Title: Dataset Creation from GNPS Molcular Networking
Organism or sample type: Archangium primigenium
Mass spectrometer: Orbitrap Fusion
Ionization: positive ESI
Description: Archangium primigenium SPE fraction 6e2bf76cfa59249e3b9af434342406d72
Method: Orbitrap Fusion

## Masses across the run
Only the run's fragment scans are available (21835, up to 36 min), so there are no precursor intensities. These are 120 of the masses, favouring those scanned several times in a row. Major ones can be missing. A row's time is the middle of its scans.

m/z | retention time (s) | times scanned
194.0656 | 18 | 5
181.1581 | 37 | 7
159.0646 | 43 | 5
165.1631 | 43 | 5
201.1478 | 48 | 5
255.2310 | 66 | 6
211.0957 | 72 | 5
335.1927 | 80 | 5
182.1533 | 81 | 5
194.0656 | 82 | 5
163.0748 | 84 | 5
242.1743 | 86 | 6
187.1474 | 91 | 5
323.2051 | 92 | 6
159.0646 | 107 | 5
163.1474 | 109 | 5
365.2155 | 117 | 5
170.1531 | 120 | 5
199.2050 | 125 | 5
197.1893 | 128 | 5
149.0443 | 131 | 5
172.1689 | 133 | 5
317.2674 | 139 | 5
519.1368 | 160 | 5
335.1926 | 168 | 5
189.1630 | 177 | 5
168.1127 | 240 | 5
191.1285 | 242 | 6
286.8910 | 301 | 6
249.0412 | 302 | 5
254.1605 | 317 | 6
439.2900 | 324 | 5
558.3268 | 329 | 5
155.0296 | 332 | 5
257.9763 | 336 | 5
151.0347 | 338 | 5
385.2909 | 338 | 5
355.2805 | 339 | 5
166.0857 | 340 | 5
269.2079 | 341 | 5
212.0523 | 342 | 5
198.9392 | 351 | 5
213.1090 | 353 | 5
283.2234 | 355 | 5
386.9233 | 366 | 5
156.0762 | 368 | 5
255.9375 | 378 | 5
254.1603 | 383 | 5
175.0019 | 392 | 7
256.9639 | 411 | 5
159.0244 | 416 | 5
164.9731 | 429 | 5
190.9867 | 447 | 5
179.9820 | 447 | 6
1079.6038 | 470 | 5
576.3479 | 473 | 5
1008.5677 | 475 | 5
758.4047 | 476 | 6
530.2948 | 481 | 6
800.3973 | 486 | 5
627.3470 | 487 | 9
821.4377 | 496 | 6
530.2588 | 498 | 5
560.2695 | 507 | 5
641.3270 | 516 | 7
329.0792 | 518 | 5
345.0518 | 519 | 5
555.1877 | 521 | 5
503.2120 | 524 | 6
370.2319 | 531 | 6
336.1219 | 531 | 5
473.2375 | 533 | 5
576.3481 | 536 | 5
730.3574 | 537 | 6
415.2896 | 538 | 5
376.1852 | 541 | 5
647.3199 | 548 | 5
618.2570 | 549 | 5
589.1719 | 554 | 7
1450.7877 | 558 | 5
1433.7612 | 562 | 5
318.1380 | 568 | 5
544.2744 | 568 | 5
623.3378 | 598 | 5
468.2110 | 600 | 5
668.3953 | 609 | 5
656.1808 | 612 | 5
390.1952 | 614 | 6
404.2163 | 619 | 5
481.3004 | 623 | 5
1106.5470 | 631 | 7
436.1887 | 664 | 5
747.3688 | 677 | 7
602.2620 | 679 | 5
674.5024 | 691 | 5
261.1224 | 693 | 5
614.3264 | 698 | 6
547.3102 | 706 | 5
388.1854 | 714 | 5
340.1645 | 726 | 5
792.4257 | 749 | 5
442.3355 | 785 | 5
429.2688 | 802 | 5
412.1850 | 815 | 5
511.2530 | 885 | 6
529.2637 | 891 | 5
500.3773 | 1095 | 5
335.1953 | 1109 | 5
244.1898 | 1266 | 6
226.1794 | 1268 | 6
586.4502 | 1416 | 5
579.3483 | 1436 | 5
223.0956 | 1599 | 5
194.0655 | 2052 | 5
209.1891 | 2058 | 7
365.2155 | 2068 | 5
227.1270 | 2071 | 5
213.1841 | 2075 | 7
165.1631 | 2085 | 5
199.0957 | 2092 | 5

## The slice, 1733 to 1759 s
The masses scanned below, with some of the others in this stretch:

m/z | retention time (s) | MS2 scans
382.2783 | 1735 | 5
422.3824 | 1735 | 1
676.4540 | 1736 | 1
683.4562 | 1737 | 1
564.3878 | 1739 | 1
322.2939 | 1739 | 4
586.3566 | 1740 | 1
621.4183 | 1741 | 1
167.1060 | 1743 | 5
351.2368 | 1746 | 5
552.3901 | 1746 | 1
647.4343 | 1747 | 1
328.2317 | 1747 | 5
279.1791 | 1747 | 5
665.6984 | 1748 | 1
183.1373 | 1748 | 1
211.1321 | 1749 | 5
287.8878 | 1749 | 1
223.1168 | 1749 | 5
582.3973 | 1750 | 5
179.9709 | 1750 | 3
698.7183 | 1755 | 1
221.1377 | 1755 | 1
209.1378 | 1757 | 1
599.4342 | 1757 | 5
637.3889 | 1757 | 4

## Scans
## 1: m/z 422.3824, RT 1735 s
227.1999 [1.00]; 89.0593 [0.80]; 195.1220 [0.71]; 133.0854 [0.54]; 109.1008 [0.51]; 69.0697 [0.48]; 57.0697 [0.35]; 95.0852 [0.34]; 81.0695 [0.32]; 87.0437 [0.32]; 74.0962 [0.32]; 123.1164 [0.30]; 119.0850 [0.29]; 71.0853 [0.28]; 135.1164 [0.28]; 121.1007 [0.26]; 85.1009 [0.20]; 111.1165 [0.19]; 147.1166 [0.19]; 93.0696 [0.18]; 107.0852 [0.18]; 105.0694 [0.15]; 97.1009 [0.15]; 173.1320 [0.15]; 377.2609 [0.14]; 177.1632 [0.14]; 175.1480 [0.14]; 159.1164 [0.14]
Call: Best ion formula, uncertain: C23H52NO5+. The call may need more than this one scan.
Peaks:
- m/z 227.1999 C14H27O2+
- m/z 195.1220 C8H19O5+
- m/z 177.1632 C13H21+
- m/z 175.1480 C13H19+
- m/z 173.1320 C13H17+
- m/z 159.1164 C12H15+
- m/z 147.1166 C11H15+
- m/z 135.1164 C10H15+
- m/z 123.1164 C9H15+
- m/z 121.1007 C9H13+
- m/z 119.0850 C9H11+
- m/z 111.1165 C8H15+
- m/z 109.1008 C8H13+
- m/z 107.0852 C8H11+
- m/z 105.0694 C8H9+
- m/z 97.1009 C7H13+
- m/z 95.0852 C7H11+
- m/z 93.0696 C7H9+
- m/z 87.0437 C4H7O2+
- m/z 85.1009 C6H13+
- m/z 81.0695 C6H9+
- m/z 71.0853 C5H11+
- m/z 69.0697 C5H9+
- m/z 57.0697 C4H9+

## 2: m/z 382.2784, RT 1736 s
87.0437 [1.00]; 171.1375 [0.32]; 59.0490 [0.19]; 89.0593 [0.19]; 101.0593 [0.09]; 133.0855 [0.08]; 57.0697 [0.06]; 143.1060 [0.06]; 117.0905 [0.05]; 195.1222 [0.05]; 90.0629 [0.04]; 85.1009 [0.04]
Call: Ion C18H40NO7+, likely [M+NH4]+ of C18H36O7; structure open.
Peaks:
- m/z 195.1222 C8H19O5+
- m/z 171.1375 C10H19O2+
- m/z 143.1060 C8H15O2+
- m/z 133.0855 C6H13O3+
- m/z 117.0905 C6H13O2+
- m/z 101.0593 C5H9O2+
- m/z 89.0593 C4H9O2+
- m/z 87.0437 C4H7O2+
- m/z 85.1009 C6H13+
- m/z 59.0490 C3H7O+
- m/z 57.0697 C4H9+

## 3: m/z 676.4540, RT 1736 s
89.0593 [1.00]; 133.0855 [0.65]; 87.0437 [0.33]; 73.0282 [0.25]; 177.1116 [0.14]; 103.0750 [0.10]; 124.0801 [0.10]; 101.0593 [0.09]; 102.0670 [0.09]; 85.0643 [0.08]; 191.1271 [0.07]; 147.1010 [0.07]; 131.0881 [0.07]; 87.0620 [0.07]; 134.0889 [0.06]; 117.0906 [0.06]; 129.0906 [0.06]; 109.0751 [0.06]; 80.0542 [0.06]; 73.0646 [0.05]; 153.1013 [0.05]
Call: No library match. Formula: undetermined. Fragments with one fitting formula: 153.1013 C8H13N2O+, 147.1010 C7H15O3+, 133.0855 C6H13O3+, 129.0906 C7H13O2+, 117.0906 C6H13O2+, 103.0750 C5H11O2+, 101.0593 C5H9O2+, 89.0593 C4H9O2+, 87.0437 C4H7O2+, 85.0643 C5H9O+, 73.0646 C4H9O+, 73.0282 C3H5O2+.

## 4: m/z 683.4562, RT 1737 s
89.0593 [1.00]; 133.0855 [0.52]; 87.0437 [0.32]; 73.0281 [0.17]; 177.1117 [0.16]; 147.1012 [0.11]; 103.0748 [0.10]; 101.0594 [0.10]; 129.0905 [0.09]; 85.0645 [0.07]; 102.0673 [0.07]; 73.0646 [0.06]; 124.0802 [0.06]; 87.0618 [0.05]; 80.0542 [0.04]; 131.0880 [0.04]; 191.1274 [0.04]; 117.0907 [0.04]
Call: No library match. Ranked ion formulas (unconfirmed): C34H67O13+, score 0.10. Fragments with one fitting formula: 147.1012 C7H15O3+, 133.0855 C6H13O3+, 129.0905 C7H13O2+, 103.0748 C5H11O2+, 101.0594 C5H9O2+, 89.0593 C4H9O2+, 87.0437 C4H7O2+, 85.0645 C5H9O+, 73.0646 C4H9O+, 73.0281 C3H5O2+.

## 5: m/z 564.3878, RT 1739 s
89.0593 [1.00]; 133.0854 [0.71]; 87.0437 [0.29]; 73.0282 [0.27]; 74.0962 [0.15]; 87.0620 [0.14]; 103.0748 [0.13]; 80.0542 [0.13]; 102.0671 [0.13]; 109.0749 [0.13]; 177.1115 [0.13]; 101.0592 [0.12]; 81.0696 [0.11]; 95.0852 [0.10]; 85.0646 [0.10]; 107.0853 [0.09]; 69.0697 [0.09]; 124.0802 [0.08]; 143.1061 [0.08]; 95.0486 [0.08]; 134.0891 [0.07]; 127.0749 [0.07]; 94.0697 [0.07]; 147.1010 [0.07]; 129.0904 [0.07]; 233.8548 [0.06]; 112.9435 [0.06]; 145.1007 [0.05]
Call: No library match. Ranked ion formulas (unconfirmed): C32H54NO7+, score 0.67. Under C32H54NO7+: peaks explained: 147.1010 C7H15O3+, 145.1007 C11H13+, 143.1061 C8H15O2+, 129.0904 C7H13O2+, 127.0749 C7H11O2+, 107.0853 C8H11+, 103.0748 C5H11O2+, 101.0592 C5H9O2+, 95.0852 C7H11+, 95.0486 C6H7O+, 87.0437 C4H7O2+, 85.0646 C5H9O+, 81.0696 C6H9+, 73.0282 C3H5O2+, 69.0697 C5H9+.

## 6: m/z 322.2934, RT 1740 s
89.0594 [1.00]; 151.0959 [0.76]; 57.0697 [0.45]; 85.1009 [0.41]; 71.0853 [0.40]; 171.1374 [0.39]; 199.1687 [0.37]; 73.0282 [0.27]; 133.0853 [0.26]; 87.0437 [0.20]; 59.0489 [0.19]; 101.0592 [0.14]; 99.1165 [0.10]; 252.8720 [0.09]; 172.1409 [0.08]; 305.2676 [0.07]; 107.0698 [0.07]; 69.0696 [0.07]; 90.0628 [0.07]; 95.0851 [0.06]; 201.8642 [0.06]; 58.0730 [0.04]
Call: Tentatively 2-[2-(2-undecoxyethoxy)ethoxy]ethanol, CCCCCCCCCCCOCCOCCOCCO or a related isomer (C17H36O4, [M+NH4]+). Class: Organooxygen compounds.
Peaks:
- m/z 305.2676 C17H37O4+
- m/z 171.1374 C10H19O2+
- m/z 151.0959 C6H15O4+
- m/z 107.0698 C4H11O3+
- m/z 101.0592 C5H9O2+
- m/z 99.1165 C7H15+
- m/z 95.0851 C7H11+
- m/z 87.0437 C4H7O2+
- m/z 85.1009 C6H13+
- m/z 73.0282 C3H5O2+
- m/z 71.0853 C5H11+
- m/z 69.0696 C5H9+
- m/z 59.0489 C3H7O+
- m/z 57.0697 C4H9+

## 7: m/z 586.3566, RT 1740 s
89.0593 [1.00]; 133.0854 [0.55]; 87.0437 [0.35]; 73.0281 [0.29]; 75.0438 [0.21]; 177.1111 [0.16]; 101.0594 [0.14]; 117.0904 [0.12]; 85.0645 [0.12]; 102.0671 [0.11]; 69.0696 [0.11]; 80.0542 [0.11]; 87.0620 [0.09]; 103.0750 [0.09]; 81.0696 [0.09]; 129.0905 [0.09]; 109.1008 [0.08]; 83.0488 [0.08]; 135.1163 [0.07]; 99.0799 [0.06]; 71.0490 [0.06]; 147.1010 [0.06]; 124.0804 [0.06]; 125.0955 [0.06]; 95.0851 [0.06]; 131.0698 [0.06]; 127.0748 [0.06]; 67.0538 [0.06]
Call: Best ion formula, uncertain: C30H52NO10+.
Peaks:
- m/z 177.1111 C8H17O4+
- m/z 147.1010 C7H15O3+
- m/z 135.1163 C10H15+
- m/z 133.0854 C6H13O3+
- m/z 131.0698 C6H11O3+
- m/z 129.0905 C7H13O2+
- m/z 127.0748 C7H11O2+
- m/z 125.0955 C8H13O+
- m/z 117.0904 C6H13O2+
- m/z 109.1008 C8H13+
- m/z 103.0750 C5H11O2+
- m/z 101.0594 C5H9O2+
- m/z 99.0799 C6H11O+
- m/z 95.0851 C7H11+
- m/z 89.0593 C4H9O2+
- m/z 87.0437 C4H7O2+
- m/z 85.0645 C5H9O+
- m/z 83.0488 C5H7O+
- m/z 81.0696 C6H9+
- m/z 75.0438 C3H7O2+
- m/z 73.0281 C3H5O2+
- m/z 71.0490 C4H7O+
- m/z 69.0696 C5H9+
- m/z 67.0538 C5H7+

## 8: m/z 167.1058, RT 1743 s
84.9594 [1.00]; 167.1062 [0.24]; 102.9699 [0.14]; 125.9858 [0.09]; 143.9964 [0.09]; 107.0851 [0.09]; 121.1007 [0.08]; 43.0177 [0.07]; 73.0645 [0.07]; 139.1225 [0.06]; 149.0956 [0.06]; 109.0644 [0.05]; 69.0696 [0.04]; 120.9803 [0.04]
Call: Best ion formula, uncertain: C10H15O2+. Some main peaks are unassigned, so the spectrum may be mixed.

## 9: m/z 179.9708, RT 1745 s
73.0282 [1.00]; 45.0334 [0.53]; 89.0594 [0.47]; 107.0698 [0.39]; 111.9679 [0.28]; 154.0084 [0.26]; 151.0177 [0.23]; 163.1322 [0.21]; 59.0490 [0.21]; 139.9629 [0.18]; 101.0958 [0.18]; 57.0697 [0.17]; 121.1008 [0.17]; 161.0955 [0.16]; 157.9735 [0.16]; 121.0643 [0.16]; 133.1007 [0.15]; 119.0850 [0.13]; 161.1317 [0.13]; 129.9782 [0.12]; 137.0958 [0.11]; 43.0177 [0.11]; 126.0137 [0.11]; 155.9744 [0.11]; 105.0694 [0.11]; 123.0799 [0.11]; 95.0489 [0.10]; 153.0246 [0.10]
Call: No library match. Formula: undetermined. Fragments with one fitting formula: 43.0177 C2H3O+.

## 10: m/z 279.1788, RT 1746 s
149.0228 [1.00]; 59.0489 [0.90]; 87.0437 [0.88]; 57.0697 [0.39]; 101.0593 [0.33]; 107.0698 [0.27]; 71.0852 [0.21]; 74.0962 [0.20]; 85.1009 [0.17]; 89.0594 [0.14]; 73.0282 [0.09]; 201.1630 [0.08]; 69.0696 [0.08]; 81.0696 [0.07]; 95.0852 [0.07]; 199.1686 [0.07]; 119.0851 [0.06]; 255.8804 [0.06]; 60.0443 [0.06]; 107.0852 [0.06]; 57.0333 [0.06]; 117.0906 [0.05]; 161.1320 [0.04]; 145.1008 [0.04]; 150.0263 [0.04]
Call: Ion formula C13H27O6+; adduct and structure open.
Peaks:
- m/z 199.1686 C12H23O2+
- m/z 161.1320 C12H17+
- m/z 145.1008 C11H13+
- m/z 119.0851 C9H11+
- m/z 117.0906 C6H13O2+
- m/z 107.0852 C8H11+
- m/z 107.0698 C4H11O3+
- m/z 101.0593 C5H9O2+
- m/z 95.0852 C7H11+
- m/z 89.0594 C4H9O2+
- m/z 87.0437 C4H7O2+
- m/z 85.1009 C6H13+
- m/z 81.0696 C6H9+
- m/z 73.0282 C3H5O2+
- m/z 71.0852 C5H11+
- m/z 69.0696 C5H9+
- m/z 59.0489 C3H7O+
- m/z 57.0697 C4H9+
- m/z 57.0333 C3H5O+

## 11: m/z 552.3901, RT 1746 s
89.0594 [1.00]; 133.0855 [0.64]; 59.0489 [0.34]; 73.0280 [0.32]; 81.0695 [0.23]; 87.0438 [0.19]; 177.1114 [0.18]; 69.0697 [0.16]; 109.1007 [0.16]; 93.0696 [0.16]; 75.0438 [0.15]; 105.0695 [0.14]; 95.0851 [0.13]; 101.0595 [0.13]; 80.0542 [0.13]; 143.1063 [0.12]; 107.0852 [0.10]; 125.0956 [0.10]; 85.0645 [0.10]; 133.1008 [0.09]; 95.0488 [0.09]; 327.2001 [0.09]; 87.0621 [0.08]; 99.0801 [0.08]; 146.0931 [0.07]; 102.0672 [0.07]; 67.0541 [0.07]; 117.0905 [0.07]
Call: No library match. Ranked ion formulas (unconfirmed): C28H58NO7S+, score 0.34. Fragments with one fitting formula: 143.1063 C8H15O2+, 133.1008 C10H13+, 133.0855 C6H13O3+, 125.0956 C8H13O+, 117.0905 C6H13O2+, 109.1007 C8H13+, 107.0852 C8H11+, 105.0695 C8H9+, 101.0595 C5H9O2+, 99.0801 C6H11O+, 95.0851 C7H11+, 95.0488 C6H7O+, 93.0696 C7H9+, 89.0594 C4H9O2+, 87.0438 C4H7O2+, 85.0645 C5H9O+, 81.0695 C6H9+, 75.0438 C3H7O2+, 73.0280 C3H5O2+, 69.0697 C5H9+, 67.0541 C5H7+, 59.0489 C3H7O+.

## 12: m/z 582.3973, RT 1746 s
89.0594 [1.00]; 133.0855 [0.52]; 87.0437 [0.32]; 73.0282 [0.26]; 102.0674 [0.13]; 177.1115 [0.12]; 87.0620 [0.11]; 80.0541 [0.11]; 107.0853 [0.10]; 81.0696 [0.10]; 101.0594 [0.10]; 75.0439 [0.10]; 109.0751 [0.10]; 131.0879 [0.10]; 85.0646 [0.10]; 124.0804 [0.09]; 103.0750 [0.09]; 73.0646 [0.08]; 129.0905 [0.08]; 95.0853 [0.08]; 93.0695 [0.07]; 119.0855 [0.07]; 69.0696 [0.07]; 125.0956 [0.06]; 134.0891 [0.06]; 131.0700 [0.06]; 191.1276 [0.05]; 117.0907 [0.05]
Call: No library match. Ranked ion formulas (unconfirmed): C32H56NO8+, score 0.53. Under C32H56NO8+: fragments: 191.1276 C9H19O4+, 131.0700 C6H11O3+, 129.0905 C7H13O2+, 125.0956 C8H13O+, 119.0855 C9H11+, 117.0907 C6H13O2+, 107.0853 C8H11+, 103.0750 C5H11O2+, 101.0594 C5H9O2+, 95.0853 C7H11+, 93.0695 C7H9+, 87.0437 C4H7O2+, 85.0646 C5H9O+, 81.0696 C6H9+, 75.0439 C3H7O2+, 73.0646 C4H9O+, 73.0282 C3H5O2+, 69.0696 C5H9+.

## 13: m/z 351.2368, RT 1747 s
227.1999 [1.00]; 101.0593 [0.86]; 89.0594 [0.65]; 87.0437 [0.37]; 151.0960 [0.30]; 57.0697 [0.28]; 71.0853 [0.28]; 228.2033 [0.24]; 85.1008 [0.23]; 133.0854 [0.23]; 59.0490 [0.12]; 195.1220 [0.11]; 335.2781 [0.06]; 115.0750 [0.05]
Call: Ion C17H35O7+, likely [M+H]+ of C17H34O7; structure open.
Peaks:
- m/z 227.1999 C14H27O2+
- m/z 195.1220 C8H19O5+
- m/z 151.0960 C6H15O4+
- m/z 133.0854 C6H13O3+
- m/z 115.0750 C6H11O2+
- m/z 101.0593 C5H9O2+
- m/z 89.0594 C4H9O2+
- m/z 87.0437 C4H7O2+
- m/z 85.1008 C6H13+
- m/z 71.0853 C5H11+
- m/z 59.0490 C3H7O+
- m/z 57.0697 C4H9+

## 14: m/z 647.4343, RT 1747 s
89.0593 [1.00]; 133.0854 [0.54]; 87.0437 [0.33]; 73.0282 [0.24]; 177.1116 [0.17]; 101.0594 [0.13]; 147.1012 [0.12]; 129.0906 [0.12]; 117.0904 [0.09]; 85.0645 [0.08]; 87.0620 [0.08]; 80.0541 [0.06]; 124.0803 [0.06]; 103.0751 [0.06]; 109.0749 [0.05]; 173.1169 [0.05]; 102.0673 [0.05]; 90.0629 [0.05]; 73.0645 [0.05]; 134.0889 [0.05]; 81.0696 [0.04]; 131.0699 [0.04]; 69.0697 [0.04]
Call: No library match. Ranked ion formulas (unconfirmed): C34H63O11+, score 0.72. The first would be C34H62O11 as [M+H]+. Under C34H63O11+: fragments: 177.1116 C8H17O4+, 173.1169 C9H17O3+, 147.1012 C7H15O3+, 133.0854 C6H13O3+, 131.0699 C6H11O3+, 129.0906 C7H13O2+, 117.0904 C6H13O2+, 103.0751 C5H11O2+, 101.0594 C5H9O2+, 89.0593 C4H9O2+, 87.0437 C4H7O2+, 85.0645 C5H9O+, 81.0696 C6H9+, 73.0645 C4H9O+, 73.0282 C3H5O2+, 69.0697 C5H9+.

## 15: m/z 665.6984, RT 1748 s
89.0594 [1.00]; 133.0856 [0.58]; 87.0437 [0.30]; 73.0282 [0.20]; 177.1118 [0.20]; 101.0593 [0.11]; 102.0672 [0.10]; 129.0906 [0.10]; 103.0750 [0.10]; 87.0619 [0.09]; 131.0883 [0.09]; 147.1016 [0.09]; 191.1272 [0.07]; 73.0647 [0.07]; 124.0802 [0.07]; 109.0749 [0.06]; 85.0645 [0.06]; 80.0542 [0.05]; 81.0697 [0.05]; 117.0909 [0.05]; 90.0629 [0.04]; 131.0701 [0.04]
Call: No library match. Formula: undetermined. Fragments with one fitting formula: 133.0856 C6H13O3+, 129.0906 C7H13O2+, 117.0909 C6H13O2+, 103.0750 C5H11O2+, 101.0593 C5H9O2+, 89.0594 C4H9O2+, 87.0437 C4H7O2+, 85.0645 C5H9O+, 81.0697 C6H9+, 73.0647 C4H9O+, 73.0282 C3H5O2+.

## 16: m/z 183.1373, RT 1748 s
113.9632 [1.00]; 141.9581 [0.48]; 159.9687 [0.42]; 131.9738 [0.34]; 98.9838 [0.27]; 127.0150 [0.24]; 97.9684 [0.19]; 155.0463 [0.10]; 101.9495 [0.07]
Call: Ion C11H19O2+, likely [M+H]+ of C11H18O2; structure open. Some main peaks are unassigned, so the spectrum may be mixed.

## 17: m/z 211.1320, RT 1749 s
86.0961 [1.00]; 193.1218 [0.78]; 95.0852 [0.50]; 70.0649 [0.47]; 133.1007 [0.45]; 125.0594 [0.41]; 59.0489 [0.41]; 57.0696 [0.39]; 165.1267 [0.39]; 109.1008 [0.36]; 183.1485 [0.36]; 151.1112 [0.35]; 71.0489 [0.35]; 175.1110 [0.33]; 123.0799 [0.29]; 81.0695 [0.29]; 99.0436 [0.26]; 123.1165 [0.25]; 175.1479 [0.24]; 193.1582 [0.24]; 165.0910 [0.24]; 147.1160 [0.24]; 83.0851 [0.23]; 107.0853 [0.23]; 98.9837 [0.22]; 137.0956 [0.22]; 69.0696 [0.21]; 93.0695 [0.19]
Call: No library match. Formula: undetermined. Neutral losses: H2O to 193.1218, 2 H2O to 175.1110, CH2O2 to 165.1267, C2H4O2 to 151.1112. Fragments with one fitting formula: 165.1267 C11H17O+, 151.1112 C10H15O+, 147.1160 C11H15+, 137.0956 C9H13O+, 133.1007 C10H13+, 125.0594 C7H9O2+, 123.1165 C9H15+, 123.0799 C8H11O+, 109.1008 C8H13+, 107.0853 C8H11+, 99.0436 C5H7O2+, 95.0852 C7H11+, 93.0695 C7H9+, 86.0961 C5H12N+, 83.0851 C6H11+, 81.0695 C6H9+, 71.0489 C4H7O+, 69.0696 C5H9+, 59.0489 C3H7O+, 57.0696 C4H9+.

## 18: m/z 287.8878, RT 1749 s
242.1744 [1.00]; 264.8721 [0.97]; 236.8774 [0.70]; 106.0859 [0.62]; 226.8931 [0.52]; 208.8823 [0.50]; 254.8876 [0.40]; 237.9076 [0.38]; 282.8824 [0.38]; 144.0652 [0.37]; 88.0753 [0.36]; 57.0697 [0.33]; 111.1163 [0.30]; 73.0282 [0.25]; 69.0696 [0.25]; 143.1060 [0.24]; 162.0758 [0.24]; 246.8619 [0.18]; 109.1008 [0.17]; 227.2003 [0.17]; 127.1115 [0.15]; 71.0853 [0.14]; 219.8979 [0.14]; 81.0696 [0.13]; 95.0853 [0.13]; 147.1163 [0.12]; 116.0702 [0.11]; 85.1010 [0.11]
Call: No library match. Formula: undetermined. Fragments with one fitting formula: 85.1010 C6H13+, 81.0696 C6H9+, 73.0282 C3H5O2+, 71.0853 C5H11+, 69.0696 C5H9+, 57.0697 C4H9+.

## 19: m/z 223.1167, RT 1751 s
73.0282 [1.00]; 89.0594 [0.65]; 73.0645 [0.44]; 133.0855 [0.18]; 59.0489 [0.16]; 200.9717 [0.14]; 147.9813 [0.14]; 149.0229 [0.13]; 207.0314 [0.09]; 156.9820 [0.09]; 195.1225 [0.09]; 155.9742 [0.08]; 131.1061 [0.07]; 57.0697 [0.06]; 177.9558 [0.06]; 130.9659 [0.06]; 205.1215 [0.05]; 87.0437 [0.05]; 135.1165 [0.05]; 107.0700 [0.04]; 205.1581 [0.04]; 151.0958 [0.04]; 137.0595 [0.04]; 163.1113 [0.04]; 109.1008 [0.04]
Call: Tentatively 2-[2-[2-(2-hydroxyethoxy)ethoxy]ethoxy]ethyl formate, O=COCCOCCOCCOCCO (C9H18O6, [M+H]+).
Peaks:
- m/z 195.1225 C8H19O5+
- m/z 151.0958 C6H15O4+
- m/z 137.0595 C8H9O2+
- m/z 133.0855 C6H13O3+
- m/z 131.1061 C7H15O2+
- m/z 109.1008 C8H13+
- m/z 107.0700 C4H11O3+
- m/z 89.0594 C4H9O2+
- m/z 87.0437 C4H7O2+
- m/z 73.0645 C4H9O+
- m/z 73.0282 C3H5O2+
- m/z 59.0489 C3H7O+
- m/z 57.0697 C4H9+
Chance of each structure for C9H18O6 [M+H]+:
- 2-[2-[2-(2-hydroxyethoxy)ethoxy]ethoxy]ethyl formate, O=COCCOCCOCCOCCO, p=0.50
- something else, p=0.50

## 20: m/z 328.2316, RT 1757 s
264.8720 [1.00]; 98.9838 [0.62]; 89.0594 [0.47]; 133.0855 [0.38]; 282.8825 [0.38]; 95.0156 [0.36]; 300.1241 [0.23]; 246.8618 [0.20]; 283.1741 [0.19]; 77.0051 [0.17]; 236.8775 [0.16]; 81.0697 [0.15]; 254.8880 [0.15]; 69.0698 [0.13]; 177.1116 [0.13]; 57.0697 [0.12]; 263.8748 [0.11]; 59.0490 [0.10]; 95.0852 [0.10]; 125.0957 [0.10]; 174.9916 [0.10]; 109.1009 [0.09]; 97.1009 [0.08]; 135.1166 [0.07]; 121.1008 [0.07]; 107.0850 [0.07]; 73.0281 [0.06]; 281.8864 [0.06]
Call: Best ion formula, uncertain: C14H34NO7+. Some main peaks are unassigned, so the spectrum may be mixed.

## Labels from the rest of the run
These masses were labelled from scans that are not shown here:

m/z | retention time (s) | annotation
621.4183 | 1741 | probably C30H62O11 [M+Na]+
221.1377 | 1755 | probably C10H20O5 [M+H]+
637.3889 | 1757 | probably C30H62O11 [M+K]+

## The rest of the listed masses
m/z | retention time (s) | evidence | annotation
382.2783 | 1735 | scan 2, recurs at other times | probably C18H36O7 [M+NH4]+ (perhaps background, or a peak's tail)
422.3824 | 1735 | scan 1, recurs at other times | tentatively C23H52NO5+ (perhaps background, or a peak's tail)
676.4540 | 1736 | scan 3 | unknown
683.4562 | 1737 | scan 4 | unknown
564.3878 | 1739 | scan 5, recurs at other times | unknown (perhaps background, or a peak's tail)
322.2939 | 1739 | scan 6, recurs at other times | tentatively 2-[2-(2-undecoxyethoxy)ethoxy]ethanol or an isomer, C17H36O4 [M+NH4]+, usually a lab contaminant (perhaps background, or a peak's tail)
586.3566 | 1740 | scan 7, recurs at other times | tentatively C30H52NO10+ (perhaps background, or a peak's tail)
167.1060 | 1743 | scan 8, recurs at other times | tentatively C10H15O2+ (the spectrum may be mixed) (perhaps background, or a peak's tail)
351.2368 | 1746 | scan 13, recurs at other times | probably C17H34O7 [M+H]+ (perhaps background, or a peak's tail)
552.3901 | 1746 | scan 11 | unknown
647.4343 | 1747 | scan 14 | unknown
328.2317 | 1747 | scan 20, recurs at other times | tentatively C14H34NO7+ (the spectrum may be mixed) (perhaps background, or a peak's tail)
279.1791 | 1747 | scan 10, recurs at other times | C13H27O6+ (perhaps background, or a peak's tail)
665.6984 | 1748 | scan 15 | unknown
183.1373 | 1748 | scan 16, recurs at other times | probably C11H18O2 [M+H]+ (the spectrum may be mixed) (perhaps background, or a peak's tail)
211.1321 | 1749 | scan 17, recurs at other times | unknown (perhaps background, or a peak's tail)
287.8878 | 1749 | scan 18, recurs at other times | unknown (perhaps background, or a peak's tail)
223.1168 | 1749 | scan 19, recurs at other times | tentatively 2-[2-[2-(2-hydroxyethoxy)ethoxy]ethoxy]ethyl formate, C9H18O6 [M+H]+, usually a lab contaminant (perhaps background, or a peak's tail)
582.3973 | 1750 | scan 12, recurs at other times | unknown (perhaps background, or a peak's tail)
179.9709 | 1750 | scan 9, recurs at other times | unknown (perhaps background, or a peak's tail)
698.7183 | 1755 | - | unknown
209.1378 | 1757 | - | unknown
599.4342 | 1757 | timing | probably [M+H]+ of the molecule that gives 637.3889 (C30H62O11)

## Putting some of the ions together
- At 1757 s, 2 masses probably come from one molecule, C30H62O11: 637.3889 [M+K]+ and 599.4342 [M+H]+.